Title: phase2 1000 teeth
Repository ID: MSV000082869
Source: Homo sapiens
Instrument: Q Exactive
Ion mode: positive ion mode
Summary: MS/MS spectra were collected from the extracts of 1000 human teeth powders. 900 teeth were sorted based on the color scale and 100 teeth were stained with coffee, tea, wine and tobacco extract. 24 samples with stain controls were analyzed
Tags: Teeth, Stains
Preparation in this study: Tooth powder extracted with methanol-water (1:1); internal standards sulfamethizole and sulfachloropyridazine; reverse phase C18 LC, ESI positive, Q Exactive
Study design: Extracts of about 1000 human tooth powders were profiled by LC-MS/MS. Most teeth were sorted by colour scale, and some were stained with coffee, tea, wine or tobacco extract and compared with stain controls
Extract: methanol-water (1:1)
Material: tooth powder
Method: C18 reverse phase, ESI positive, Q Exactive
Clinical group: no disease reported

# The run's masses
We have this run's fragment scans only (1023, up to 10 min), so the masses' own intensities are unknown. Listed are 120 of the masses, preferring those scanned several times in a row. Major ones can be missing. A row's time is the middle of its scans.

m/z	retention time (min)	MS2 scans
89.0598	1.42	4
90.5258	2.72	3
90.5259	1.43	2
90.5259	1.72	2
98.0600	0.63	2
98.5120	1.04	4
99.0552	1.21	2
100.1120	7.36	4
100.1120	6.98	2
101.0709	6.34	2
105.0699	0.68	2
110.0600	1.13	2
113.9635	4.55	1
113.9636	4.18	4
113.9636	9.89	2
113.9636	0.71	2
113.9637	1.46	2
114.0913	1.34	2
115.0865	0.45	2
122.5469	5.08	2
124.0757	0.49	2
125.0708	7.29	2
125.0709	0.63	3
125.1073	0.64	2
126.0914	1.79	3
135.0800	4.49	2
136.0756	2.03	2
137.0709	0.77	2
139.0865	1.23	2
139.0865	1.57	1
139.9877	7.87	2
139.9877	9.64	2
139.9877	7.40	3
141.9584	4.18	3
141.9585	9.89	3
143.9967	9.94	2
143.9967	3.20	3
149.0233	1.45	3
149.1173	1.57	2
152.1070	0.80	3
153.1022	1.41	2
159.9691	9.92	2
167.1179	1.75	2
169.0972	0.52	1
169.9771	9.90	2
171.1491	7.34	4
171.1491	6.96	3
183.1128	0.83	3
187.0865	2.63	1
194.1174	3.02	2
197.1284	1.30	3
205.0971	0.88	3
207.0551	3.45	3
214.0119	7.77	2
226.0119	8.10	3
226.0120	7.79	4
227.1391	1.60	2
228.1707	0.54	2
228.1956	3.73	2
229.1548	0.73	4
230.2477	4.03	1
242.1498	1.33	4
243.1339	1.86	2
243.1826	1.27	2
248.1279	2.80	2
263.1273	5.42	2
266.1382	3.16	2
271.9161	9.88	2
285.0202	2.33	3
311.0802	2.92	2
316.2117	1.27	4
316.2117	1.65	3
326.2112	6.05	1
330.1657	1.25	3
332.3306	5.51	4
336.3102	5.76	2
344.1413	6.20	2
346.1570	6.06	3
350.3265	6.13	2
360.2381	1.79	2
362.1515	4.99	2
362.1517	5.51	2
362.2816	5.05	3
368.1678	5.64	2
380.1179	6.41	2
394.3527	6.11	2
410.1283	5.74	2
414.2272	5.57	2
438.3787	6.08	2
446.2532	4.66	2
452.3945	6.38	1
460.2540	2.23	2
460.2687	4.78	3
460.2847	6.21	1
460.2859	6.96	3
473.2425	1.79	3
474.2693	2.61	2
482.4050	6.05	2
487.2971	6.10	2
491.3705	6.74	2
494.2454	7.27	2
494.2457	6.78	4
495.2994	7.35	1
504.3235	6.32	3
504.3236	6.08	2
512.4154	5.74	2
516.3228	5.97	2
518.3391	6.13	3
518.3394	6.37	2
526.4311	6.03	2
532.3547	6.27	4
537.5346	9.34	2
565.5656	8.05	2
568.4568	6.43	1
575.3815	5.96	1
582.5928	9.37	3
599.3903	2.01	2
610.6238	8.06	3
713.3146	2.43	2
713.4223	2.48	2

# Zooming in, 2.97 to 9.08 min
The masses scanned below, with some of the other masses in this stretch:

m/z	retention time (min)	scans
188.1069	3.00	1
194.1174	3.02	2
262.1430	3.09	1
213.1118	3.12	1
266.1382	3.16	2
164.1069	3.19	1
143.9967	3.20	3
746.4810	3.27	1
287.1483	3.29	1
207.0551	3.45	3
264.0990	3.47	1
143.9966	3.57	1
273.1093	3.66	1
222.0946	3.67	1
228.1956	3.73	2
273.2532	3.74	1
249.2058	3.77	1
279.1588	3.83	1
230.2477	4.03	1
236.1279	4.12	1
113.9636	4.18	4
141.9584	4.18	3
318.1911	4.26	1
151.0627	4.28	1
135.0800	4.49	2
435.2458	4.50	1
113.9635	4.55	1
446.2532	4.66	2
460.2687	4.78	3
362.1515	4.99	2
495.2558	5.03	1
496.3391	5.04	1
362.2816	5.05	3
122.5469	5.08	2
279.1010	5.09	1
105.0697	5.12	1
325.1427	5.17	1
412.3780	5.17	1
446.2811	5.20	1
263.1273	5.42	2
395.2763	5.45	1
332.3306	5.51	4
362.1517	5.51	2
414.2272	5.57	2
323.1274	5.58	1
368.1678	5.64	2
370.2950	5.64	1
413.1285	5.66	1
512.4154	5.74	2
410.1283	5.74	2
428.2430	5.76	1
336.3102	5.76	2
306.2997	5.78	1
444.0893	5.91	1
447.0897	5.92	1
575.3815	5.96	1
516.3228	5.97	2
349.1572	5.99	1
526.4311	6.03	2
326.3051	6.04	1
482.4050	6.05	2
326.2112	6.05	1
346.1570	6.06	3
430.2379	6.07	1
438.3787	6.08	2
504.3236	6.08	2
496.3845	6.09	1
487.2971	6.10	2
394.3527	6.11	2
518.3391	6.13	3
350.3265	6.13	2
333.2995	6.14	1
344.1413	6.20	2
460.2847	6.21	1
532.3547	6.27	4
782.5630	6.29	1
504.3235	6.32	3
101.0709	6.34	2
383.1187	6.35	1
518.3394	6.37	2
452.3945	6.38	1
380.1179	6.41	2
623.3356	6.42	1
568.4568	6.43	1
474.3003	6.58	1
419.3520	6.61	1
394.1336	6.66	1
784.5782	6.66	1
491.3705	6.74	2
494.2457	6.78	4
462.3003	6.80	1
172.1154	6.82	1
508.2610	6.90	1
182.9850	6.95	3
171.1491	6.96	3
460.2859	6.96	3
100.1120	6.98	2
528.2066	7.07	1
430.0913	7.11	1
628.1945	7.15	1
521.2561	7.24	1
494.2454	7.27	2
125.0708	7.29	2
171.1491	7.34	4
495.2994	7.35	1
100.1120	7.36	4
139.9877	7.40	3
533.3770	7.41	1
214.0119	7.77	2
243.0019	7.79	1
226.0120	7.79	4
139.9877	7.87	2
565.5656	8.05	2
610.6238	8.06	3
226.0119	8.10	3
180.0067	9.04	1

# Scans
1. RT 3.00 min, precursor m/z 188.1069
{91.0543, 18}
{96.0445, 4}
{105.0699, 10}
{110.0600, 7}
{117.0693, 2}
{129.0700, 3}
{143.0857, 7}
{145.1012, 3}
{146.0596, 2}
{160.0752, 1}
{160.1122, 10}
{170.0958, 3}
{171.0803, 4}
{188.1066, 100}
Assigned product ions: 171.0803 C12H11O+, 160.1122 C11H14N+, 143.0857 C11H11+, 110.0600 C6H8NO+, 105.0699 C8H9+, 91.0543 C7H7+. The ion is C12H14NO+. Confidence 0.99.

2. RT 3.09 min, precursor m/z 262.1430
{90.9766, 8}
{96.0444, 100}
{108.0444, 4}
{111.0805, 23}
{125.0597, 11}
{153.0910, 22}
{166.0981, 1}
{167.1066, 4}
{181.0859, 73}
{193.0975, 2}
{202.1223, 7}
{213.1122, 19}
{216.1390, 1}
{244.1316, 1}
Fragments: 202.1223 C13H16NO+, 181.0859 C10H13O3+, 153.0910 C9H13O2+, 125.0597 C7H9O2+, 111.0805 C7H11O+, 96.0444 C5H6NO+. Likely formula C15H19NO3 ([M+H]+, ion C15H20NO3+). Confidence 0.71.

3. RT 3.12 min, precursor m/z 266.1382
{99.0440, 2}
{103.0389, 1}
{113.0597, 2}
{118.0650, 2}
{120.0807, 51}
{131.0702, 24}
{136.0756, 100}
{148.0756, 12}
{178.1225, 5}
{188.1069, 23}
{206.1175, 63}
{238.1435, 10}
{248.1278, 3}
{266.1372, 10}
Assigned product ions: 206.1175 C12H16NO2+, 136.0756 C8H10NO+. The ion is C14H20NO4+. Confidence 1.00.

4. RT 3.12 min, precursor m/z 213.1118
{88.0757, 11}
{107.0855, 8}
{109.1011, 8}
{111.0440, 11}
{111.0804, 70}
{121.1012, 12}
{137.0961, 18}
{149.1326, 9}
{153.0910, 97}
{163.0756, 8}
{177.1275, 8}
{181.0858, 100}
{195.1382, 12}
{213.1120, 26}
Assigned ions: 181.0858 C10H13O3+, 153.0910 C9H13O2+, 137.0961 C9H13O+, 121.1012 C9H13+, 111.0804 C7H11O+, 111.0440 C6H7O2+. Likely formula C11H16O4 ([M+H]+, ion C11H17O4+). Confidence 0.87.

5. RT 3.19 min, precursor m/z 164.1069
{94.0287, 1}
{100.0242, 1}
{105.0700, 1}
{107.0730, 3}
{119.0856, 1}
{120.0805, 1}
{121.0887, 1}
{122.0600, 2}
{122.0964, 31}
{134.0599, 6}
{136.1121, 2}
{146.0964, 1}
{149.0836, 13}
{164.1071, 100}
Fragment formulas: 136.1121 C9H14N+, 134.0599 C8H8NO+, 122.0964 C8H12N+. Likely 1-[4-(dimethylamino)phenyl]ethanone, CC(=O)c1ccc(N(C)C)cc1 (C10H13NO, [M+H]+). Confidence 0.71.
Ranked candidates for C10H13NO [M+H]+:
  71% 1-[4-(dimethylamino)phenyl]ethanone, CC(=O)c1ccc(N(C)C)cc1
  6% 1-[3-(dimethylamino)phenyl]ethanone, CC(=O)c1cccc(N(C)C)c1
  23% something else

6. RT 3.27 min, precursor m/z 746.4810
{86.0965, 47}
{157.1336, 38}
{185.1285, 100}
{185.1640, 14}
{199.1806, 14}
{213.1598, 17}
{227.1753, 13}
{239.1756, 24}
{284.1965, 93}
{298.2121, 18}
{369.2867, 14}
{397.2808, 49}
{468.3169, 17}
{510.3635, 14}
Fragments: 284.1965 C14H26N3O3+, 185.1285 C9H17N2O2+, 157.1336 C8H17N2O+, 86.0965 C5H12N+. Likely formula C38H63N7O8 ([M+H]+, ion C38H64N7O8+). Confidence 0.99.

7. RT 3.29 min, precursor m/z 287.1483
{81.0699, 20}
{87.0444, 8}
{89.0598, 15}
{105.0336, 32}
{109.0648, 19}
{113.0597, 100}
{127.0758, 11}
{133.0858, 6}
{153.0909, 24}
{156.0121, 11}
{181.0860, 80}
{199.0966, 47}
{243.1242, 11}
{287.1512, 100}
Formula candidates: C14H23O6+ 0.69. If right, neutral C14H22O6, [M+H]+. If C14H23O6+: fragment formulas: 199.0966 C10H15O4+, 181.0860 C10H13O3+, 113.0597 C6H9O2+, 105.0336 C7H5O+.

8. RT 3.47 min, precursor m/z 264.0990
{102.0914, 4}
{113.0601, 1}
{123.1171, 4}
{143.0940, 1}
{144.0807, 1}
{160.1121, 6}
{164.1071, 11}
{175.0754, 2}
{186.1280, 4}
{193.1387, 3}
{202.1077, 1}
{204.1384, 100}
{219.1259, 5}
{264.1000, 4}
The ion is C15H15NNaO2+. This ion alone may not settle the call. Much of the strong signal is not assigned to this ion.

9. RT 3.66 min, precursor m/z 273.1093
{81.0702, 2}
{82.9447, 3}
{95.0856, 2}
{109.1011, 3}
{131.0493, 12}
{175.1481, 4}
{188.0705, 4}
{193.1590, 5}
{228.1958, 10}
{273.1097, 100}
Assigned product ions: 131.0493 C9H7O+, 109.1011 C8H13+, 95.0856 C7H11+, 81.0702 C6H9+. Likely formula C14H18O4 ([M+Na]+, ion C14H18NaO4+).

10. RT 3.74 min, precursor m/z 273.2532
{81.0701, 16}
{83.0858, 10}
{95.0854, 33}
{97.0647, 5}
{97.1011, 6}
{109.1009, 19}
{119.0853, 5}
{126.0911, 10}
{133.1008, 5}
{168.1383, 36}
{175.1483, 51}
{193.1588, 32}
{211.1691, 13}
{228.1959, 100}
Formula candidates: C15H33N2O2+ 0.11. Losses from the precursor: C2H7N to 228.1959. Low-mass fragments fit 109.1009 C8H13+, 97.1011 C7H13+, 95.0854 C7H11+, 83.0858 C6H11+.

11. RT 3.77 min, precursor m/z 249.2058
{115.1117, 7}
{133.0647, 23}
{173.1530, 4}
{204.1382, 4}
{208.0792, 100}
Ion formula probably C13H29O4+. A better scan would help confirm this. Much of the strong signal is not assigned to this ion.

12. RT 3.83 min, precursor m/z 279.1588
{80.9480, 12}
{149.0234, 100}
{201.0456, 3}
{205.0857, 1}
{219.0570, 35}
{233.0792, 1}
Likely formula C16H22O4 ([M+H]+, ion C16H23O4+). Confidence 0.98. Class: Benzene and substituted derivatives.

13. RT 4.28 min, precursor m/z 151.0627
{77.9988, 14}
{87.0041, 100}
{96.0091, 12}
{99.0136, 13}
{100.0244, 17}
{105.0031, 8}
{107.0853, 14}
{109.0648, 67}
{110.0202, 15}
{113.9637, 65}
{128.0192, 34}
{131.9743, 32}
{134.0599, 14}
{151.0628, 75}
Low-mass fragments fit 109.0648 C7H9O+.

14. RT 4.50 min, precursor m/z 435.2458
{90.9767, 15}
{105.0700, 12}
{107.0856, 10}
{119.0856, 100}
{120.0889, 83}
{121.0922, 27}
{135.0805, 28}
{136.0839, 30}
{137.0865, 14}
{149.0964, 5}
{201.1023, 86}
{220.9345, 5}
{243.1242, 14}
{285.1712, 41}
Low-mass fragments fit 135.0805 C9H11O+, 119.0856 C9H11+, 107.0856 C8H11+, 105.0700 C8H9+.

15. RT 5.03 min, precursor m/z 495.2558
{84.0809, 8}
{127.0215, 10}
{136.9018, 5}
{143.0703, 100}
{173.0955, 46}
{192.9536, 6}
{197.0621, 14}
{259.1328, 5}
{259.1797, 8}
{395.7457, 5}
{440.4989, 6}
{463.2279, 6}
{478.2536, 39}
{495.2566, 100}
Low-mass fragments fit 143.0703 C7H11O3+, 84.0809 C5H10N+.

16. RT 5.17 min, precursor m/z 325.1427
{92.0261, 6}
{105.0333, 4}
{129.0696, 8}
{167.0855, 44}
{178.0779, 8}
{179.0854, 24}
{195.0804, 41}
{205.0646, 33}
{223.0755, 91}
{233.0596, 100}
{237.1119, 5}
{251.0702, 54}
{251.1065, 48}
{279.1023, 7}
Fragments: 251.1065 C17H15O2+, 251.0702 C16H11O3+, 223.0755 C15H11O2+, 205.0646 C15H9O+, 195.0804 C14H11O+, 167.0855 C13H11+. Likely formula C20H20O4 ([M+H]+, ion C20H21O4+). Confidence 0.97.
Ranked candidates for C20H20O4 [M+H]+:
  34% diethyl (E)-2,3-diphenylbut-2-enedioate, CCOC(=O)C(=C(C(=O)OCC)c1ccccc1)c1ccccc1
  66% something else

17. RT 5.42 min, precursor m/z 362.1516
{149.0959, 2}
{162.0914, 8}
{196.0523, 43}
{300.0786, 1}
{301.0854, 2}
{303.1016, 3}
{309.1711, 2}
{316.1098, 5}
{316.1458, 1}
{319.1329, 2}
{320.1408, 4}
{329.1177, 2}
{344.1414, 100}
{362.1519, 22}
Fragments: 344.1414 C20H23ClNO2+, 196.0523 C10H11ClNO+. Likely formula C20H24ClNO3 ([M+H]+, ion C20H25ClNO3+). Confidence 0.95.

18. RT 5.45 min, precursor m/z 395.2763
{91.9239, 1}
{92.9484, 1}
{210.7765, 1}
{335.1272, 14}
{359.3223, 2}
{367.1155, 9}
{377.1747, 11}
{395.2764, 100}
The ion is C21H40NaO5+. This ion alone may not settle the call.

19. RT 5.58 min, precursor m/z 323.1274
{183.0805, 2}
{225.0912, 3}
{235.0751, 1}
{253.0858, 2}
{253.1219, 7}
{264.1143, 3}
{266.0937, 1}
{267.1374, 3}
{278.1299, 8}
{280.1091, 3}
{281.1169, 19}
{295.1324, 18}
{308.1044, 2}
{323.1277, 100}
Fragments: 295.1324 C19H19O3+, 281.1169 C18H17O3+, 253.1219 C17H17O2+. The ion is C20H19O4+. Confidence 0.99.

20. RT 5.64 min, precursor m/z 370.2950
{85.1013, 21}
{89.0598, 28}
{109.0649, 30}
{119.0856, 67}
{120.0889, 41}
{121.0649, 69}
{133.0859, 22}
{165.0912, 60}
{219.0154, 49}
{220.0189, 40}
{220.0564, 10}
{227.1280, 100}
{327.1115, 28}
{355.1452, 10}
Fragments: 227.1280 C12H19O4+, 121.0649 C8H9O+, 119.0856 C9H11+. Likely formula C21H36O4 ([M+NH4]+, ion C21H40NO4+). Confidence 0.96.
Ranked candidates for C21H36O4 [M+NH4]+:
  13% CCCCCCC(C)(C)c1ccc(OCCOCCOCCO)cc1
  6% 2-[2-[2-(4-nonylphenoxy)ethoxy]ethoxy]ethanol, CCCCCCCCCc1ccc(OCCOCCOCCO)cc1
  81% something else

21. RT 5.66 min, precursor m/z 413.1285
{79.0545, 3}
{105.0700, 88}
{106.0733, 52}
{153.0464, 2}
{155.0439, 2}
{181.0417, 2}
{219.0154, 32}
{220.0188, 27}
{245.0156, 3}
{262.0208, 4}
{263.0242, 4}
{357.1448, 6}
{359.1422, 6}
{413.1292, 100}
Formula only (level 4): ion C15H16F3N8O3+; adduct uncertain.

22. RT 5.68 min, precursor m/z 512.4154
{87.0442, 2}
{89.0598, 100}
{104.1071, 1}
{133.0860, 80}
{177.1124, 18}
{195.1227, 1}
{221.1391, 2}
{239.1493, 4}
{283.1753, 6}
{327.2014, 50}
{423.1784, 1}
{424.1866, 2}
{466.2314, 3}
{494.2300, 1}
Likely formula C26H54O8 ([M+NH4]+, ion C26H58NO8+). Confidence 0.96. Class: Organooxygen compounds.

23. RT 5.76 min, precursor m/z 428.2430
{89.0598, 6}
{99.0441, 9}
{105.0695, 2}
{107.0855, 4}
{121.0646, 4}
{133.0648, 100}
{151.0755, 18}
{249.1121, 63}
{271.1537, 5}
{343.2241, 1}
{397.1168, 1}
Peaks explained: 249.1121 C14H17O4+, 151.0755 C9H11O2+, 133.0648 C9H9O+. Ion formula probably C25H34NO5+. Confidence 0.52.

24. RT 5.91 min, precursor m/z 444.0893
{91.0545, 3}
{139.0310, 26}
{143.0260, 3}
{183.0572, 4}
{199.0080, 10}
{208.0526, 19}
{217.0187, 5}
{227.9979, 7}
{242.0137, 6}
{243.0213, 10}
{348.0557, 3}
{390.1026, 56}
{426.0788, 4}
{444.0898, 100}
Low-mass fragments fit 91.0545 C7H7+.

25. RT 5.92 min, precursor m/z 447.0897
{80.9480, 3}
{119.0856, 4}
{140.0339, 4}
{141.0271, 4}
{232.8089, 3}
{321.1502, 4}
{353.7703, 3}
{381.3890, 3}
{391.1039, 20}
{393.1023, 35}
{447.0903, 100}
Low-mass fragments fit 140.0339 C6H6NO3+, 119.0856 C9H11+.

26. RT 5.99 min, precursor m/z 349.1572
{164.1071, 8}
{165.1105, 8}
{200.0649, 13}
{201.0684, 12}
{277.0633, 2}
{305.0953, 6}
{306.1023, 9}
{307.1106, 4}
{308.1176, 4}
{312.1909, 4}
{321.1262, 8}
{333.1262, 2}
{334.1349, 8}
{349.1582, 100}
Formula candidates: C18H25N2O3S+ 0.48. Losses from the precursor: C2H4 to 321.1262, C3H6 to 307.1106. Low-mass fragments fit 164.1071 C10H14NO+.

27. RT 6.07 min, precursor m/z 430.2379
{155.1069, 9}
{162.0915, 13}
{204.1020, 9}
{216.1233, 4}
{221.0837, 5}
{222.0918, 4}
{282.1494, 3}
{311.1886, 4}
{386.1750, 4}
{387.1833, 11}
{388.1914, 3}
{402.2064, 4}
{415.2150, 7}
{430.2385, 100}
Assigned ions: 204.1020 C12H14NO2+, 162.0915 C10H12NO+, 155.1069 C9H15O2+. Likely formula C28H31NO3 ([M+H]+, ion C28H32NO3+). Confidence 0.74.

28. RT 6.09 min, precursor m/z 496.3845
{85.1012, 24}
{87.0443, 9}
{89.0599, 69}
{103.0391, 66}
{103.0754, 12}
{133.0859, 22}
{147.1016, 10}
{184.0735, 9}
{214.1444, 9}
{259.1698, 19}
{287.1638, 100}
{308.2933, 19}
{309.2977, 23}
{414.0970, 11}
Likely formula C25H50O8 ([M+NH4]+, ion C25H54NO8+). Confidence 0.88. Class: Carboxylic acids and derivatives. A better scan would help confirm this.

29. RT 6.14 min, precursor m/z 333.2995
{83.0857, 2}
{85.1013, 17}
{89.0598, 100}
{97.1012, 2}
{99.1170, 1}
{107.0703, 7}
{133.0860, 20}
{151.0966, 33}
Assigned ions: 151.0966 C6H15O4+, 107.0703 C4H11O3+, 85.1013 C6H13+. Tentatively 2-[2-(2-tridecoxyethoxy)ethoxy]ethanol, CCCCCCCCCCCCCOCCOCCOCCO or a related isomer (C19H40O4, [M+H]+). Confidence 0.62. Class: Organooxygen compounds.

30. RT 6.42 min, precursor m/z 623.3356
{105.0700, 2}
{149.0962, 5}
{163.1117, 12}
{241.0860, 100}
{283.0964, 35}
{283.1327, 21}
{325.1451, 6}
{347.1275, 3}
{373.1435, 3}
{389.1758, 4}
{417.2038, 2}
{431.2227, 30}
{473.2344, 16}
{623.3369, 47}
Formula candidates: C40H47O6+ 0.41. Low-mass fragments fit 149.0962 C10H13O+.

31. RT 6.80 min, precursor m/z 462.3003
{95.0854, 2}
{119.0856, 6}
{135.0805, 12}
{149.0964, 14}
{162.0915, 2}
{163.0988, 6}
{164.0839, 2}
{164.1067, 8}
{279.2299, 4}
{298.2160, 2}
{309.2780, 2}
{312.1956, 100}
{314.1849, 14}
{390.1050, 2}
Fragments: 312.1956 C20H26NO2+, 149.0964 C10H13O+, 135.0805 C9H11O+. Ion formula probably C30H40NO3+. Confidence 0.51.

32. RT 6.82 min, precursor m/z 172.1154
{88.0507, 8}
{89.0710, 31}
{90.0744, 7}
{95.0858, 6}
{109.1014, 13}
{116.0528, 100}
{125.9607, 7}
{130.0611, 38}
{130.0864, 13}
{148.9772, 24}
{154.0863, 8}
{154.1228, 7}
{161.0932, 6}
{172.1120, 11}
Peaks explained: 116.0528 C5H10NS+, 109.1014 C8H13+, 95.0858 C7H11+. Likely formula C9H17NS ([M+H]+, ion C9H18NS+). Confidence 0.72.
Ranked candidates for C9H17NS [M+H]+:
  9% CC1=NC(CC(C)C)SC1C
  3% CCC(C)CCCCN=C=S (in silico)
  88% something else

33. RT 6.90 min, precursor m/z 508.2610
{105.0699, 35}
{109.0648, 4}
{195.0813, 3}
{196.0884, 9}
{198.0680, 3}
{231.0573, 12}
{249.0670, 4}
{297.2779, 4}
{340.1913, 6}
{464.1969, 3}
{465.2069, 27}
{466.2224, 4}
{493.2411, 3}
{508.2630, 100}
Formula candidates: C30H39NO4P+ 0.66. If right, neutral C30H38NO4P, [M+H]+. If C30H39NO4P+: assigned ions: 249.0670 C13H14O3P+, 109.0648 C7H9O+, 105.0699 C8H9+.

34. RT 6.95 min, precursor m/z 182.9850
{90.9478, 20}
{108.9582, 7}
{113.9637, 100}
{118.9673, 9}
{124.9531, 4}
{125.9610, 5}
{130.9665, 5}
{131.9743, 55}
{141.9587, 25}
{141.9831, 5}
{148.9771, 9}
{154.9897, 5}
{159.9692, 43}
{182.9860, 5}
Reads as inorganic or metal-containing ion. Confidence 0.80.

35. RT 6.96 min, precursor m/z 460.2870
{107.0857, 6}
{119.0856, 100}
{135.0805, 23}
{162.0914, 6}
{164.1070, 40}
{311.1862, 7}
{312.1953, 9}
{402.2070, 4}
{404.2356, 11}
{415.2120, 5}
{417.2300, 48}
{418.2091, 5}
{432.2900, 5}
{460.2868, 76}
Low-mass fragments fit 164.1070 C10H14NO+, 135.0805 C9H11O+, 119.0856 C9H11+, 107.0857 C8H11+.

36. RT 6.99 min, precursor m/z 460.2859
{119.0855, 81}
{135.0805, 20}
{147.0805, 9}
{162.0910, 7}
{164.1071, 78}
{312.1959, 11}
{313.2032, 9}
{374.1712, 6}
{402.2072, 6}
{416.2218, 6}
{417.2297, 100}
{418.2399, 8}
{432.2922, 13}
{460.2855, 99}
Ion formula probably C30H38NO3+. A better scan would help confirm this. Confidence 0.51.

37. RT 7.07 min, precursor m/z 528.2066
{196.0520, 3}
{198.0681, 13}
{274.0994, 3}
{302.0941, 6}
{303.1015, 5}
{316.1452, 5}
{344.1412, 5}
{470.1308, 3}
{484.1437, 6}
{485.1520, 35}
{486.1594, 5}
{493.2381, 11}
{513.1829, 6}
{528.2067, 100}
Losses from the precursor: C3H6 to 486.1594.

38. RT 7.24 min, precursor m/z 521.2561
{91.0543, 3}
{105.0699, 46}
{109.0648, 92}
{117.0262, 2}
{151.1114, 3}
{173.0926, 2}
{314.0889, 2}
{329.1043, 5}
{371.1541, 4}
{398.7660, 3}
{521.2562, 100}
Low-mass fragments fit 109.0648 C7H9O+, 105.0699 C8H9+.

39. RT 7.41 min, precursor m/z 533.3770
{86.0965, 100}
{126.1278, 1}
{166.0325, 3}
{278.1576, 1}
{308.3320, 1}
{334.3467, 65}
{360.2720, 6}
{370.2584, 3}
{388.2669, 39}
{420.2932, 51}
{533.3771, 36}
Formula candidates: C31H53N2O3S+ 0.58. If right, neutral C31H52N2O3S, [M+H]+. If C31H53N2O3S+: fragment formulas: 420.2932 C25H42NO2S+, 334.3467 C23H44N+, 86.0965 C5H12N+.

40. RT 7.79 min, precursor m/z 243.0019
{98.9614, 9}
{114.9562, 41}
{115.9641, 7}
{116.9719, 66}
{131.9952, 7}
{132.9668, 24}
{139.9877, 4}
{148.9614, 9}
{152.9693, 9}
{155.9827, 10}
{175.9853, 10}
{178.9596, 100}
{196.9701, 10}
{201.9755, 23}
Reads as inorganic or metal-containing ion. Confidence 0.80.

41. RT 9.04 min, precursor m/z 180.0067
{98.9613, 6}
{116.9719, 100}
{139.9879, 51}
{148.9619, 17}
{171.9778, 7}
Reads as inorganic or metal-containing ion. Confidence 0.80.

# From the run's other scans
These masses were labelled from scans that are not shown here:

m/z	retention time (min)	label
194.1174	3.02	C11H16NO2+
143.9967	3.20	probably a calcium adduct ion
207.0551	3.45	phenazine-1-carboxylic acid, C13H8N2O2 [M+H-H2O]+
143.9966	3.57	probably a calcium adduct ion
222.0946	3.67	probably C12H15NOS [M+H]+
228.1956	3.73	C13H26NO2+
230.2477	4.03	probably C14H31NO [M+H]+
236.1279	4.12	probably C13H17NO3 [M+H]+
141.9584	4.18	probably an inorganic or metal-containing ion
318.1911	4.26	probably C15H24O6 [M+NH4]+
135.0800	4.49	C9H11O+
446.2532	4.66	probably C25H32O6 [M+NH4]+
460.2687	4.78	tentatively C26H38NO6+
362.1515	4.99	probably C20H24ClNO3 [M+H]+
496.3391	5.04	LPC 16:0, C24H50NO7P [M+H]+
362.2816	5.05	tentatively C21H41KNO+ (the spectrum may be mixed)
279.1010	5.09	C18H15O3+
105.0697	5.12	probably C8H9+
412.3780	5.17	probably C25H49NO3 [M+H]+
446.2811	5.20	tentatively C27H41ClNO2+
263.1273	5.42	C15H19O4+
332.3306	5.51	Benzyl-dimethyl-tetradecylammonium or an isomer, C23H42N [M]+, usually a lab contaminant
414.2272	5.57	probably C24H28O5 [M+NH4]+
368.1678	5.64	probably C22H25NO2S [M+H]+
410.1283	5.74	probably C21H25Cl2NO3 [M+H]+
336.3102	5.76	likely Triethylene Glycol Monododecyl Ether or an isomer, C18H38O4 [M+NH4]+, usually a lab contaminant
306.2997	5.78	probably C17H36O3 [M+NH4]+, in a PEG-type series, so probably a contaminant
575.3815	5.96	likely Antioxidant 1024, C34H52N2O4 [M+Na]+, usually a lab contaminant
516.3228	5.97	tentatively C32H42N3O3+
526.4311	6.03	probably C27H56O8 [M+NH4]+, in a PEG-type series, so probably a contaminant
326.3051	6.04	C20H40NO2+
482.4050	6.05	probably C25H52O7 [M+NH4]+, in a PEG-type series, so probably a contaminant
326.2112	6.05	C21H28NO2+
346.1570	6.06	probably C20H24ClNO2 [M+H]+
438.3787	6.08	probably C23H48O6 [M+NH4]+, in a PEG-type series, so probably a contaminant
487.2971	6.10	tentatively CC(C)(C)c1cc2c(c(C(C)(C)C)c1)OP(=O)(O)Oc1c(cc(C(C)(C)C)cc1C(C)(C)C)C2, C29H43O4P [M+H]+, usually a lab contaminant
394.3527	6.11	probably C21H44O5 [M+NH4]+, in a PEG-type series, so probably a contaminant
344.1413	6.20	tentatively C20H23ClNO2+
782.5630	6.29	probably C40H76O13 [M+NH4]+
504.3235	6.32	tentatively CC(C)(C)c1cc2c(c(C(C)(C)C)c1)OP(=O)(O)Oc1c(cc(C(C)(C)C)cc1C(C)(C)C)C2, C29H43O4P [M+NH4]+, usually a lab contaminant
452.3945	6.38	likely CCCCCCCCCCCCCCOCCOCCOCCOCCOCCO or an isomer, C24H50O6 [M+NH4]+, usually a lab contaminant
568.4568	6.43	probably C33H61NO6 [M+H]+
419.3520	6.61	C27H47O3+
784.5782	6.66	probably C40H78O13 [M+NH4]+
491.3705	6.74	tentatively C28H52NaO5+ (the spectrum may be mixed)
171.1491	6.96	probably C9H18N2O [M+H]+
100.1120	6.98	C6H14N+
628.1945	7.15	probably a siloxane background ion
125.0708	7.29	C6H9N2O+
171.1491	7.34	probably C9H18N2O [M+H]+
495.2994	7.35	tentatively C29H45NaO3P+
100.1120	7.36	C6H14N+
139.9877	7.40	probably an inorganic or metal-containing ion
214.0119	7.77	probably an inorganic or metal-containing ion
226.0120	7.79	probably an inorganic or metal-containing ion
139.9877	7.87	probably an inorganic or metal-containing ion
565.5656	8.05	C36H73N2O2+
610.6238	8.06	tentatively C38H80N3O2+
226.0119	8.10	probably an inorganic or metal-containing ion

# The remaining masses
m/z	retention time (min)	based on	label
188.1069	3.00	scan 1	C12H14NO+
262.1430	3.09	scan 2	probably C15H19NO3 [M+H]+
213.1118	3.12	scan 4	probably C11H16O4 [M+H]+
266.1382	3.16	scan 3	C14H20NO4+
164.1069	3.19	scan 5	likely 1-[4-(dimethylamino)phenyl]ethanone, C10H13NO [M+H]+
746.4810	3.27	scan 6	probably C38H63N7O8 [M+H]+
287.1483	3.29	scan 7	unassigned
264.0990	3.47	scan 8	probably C15H15NNaO2+ (the spectrum may be mixed)
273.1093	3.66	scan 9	probably C14H18O4 [M+Na]+
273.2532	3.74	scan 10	unassigned
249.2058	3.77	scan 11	tentatively C13H29O4+ (the spectrum may be mixed)
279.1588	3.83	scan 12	probably C16H22O4 [M+H]+
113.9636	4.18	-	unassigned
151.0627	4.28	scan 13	unassigned
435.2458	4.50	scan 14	unassigned
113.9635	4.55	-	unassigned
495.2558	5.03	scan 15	unassigned
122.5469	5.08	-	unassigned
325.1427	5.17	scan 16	probably C20H20O4 [M+H]+
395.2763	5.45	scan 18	probably C21H40NaO5+
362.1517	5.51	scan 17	probably C20H24ClNO3 [M+H]+
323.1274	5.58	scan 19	C20H19O4+
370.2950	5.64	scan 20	probably C21H36O4 [M+NH4]+, in a PEG-type series, so probably a contaminant
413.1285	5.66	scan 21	C15H16F3N8O3+
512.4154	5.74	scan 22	probably C26H54O8 [M+NH4]+, in a PEG-type series, so probably a contaminant
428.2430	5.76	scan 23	tentatively C25H34NO5+
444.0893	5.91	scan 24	unassigned
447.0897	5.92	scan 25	unassigned
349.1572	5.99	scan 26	unassigned
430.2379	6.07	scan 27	probably C28H31NO3 [M+H]+
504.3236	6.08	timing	probably [M+NH4]+ of the molecule that gives 487.2971 (C29H43O4P), usually a lab contaminant
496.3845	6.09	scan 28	probably C25H50O8 [M+NH4]+
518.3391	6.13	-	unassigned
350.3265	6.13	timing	probably [M+NH4]+ of the molecule that gives 333.2995 (tentatively 2-[2-(2-tridecoxyethoxy)ethoxy]ethanol or an isomer), usually a lab contaminant
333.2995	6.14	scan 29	tentatively 2-[2-(2-tridecoxyethoxy)ethoxy]ethanol or an isomer, C19H40O4 [M+H]+, usually a lab contaminant
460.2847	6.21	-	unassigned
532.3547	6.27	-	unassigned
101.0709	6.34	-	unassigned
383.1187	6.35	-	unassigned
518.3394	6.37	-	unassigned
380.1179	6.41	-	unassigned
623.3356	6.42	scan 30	unassigned
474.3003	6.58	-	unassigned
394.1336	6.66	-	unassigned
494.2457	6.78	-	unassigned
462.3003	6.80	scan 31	tentatively C30H40NO3+
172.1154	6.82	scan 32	probably C9H17NS [M+H]+
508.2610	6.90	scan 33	unassigned
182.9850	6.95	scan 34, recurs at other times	probably an inorganic or metal-containing ion (perhaps background, or a peak's tail)
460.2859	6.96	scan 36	tentatively C30H38NO3+
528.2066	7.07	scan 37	unassigned
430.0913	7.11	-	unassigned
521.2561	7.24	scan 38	unassigned
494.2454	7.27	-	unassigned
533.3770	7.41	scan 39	unassigned
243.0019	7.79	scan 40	probably an inorganic or metal-containing ion
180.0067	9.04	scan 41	probably an inorganic or metal-containing ion

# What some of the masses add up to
- At 6.10 min, 2 masses probably come from one molecule, tentatively CC(C)(C)c1cc2c(c(C(C)(C)C)c1)OP(=O)(O)Oc1c(cc(C(C)(C)C)cc1C(C)(C)C)C2 (C29H43O4P), usually a lab contaminant: 487.2971 [M+H]+ and 504.3236 [M+NH4]+.
- At 6.14 min, 2 masses probably come from one molecule, tentatively 2-[2-(2-tridecoxyethoxy)ethoxy]ethanol or an isomer (C19H40O4), usually a lab contaminant: 333.2995 [M+H]+ and 350.3265 [M+NH4]+.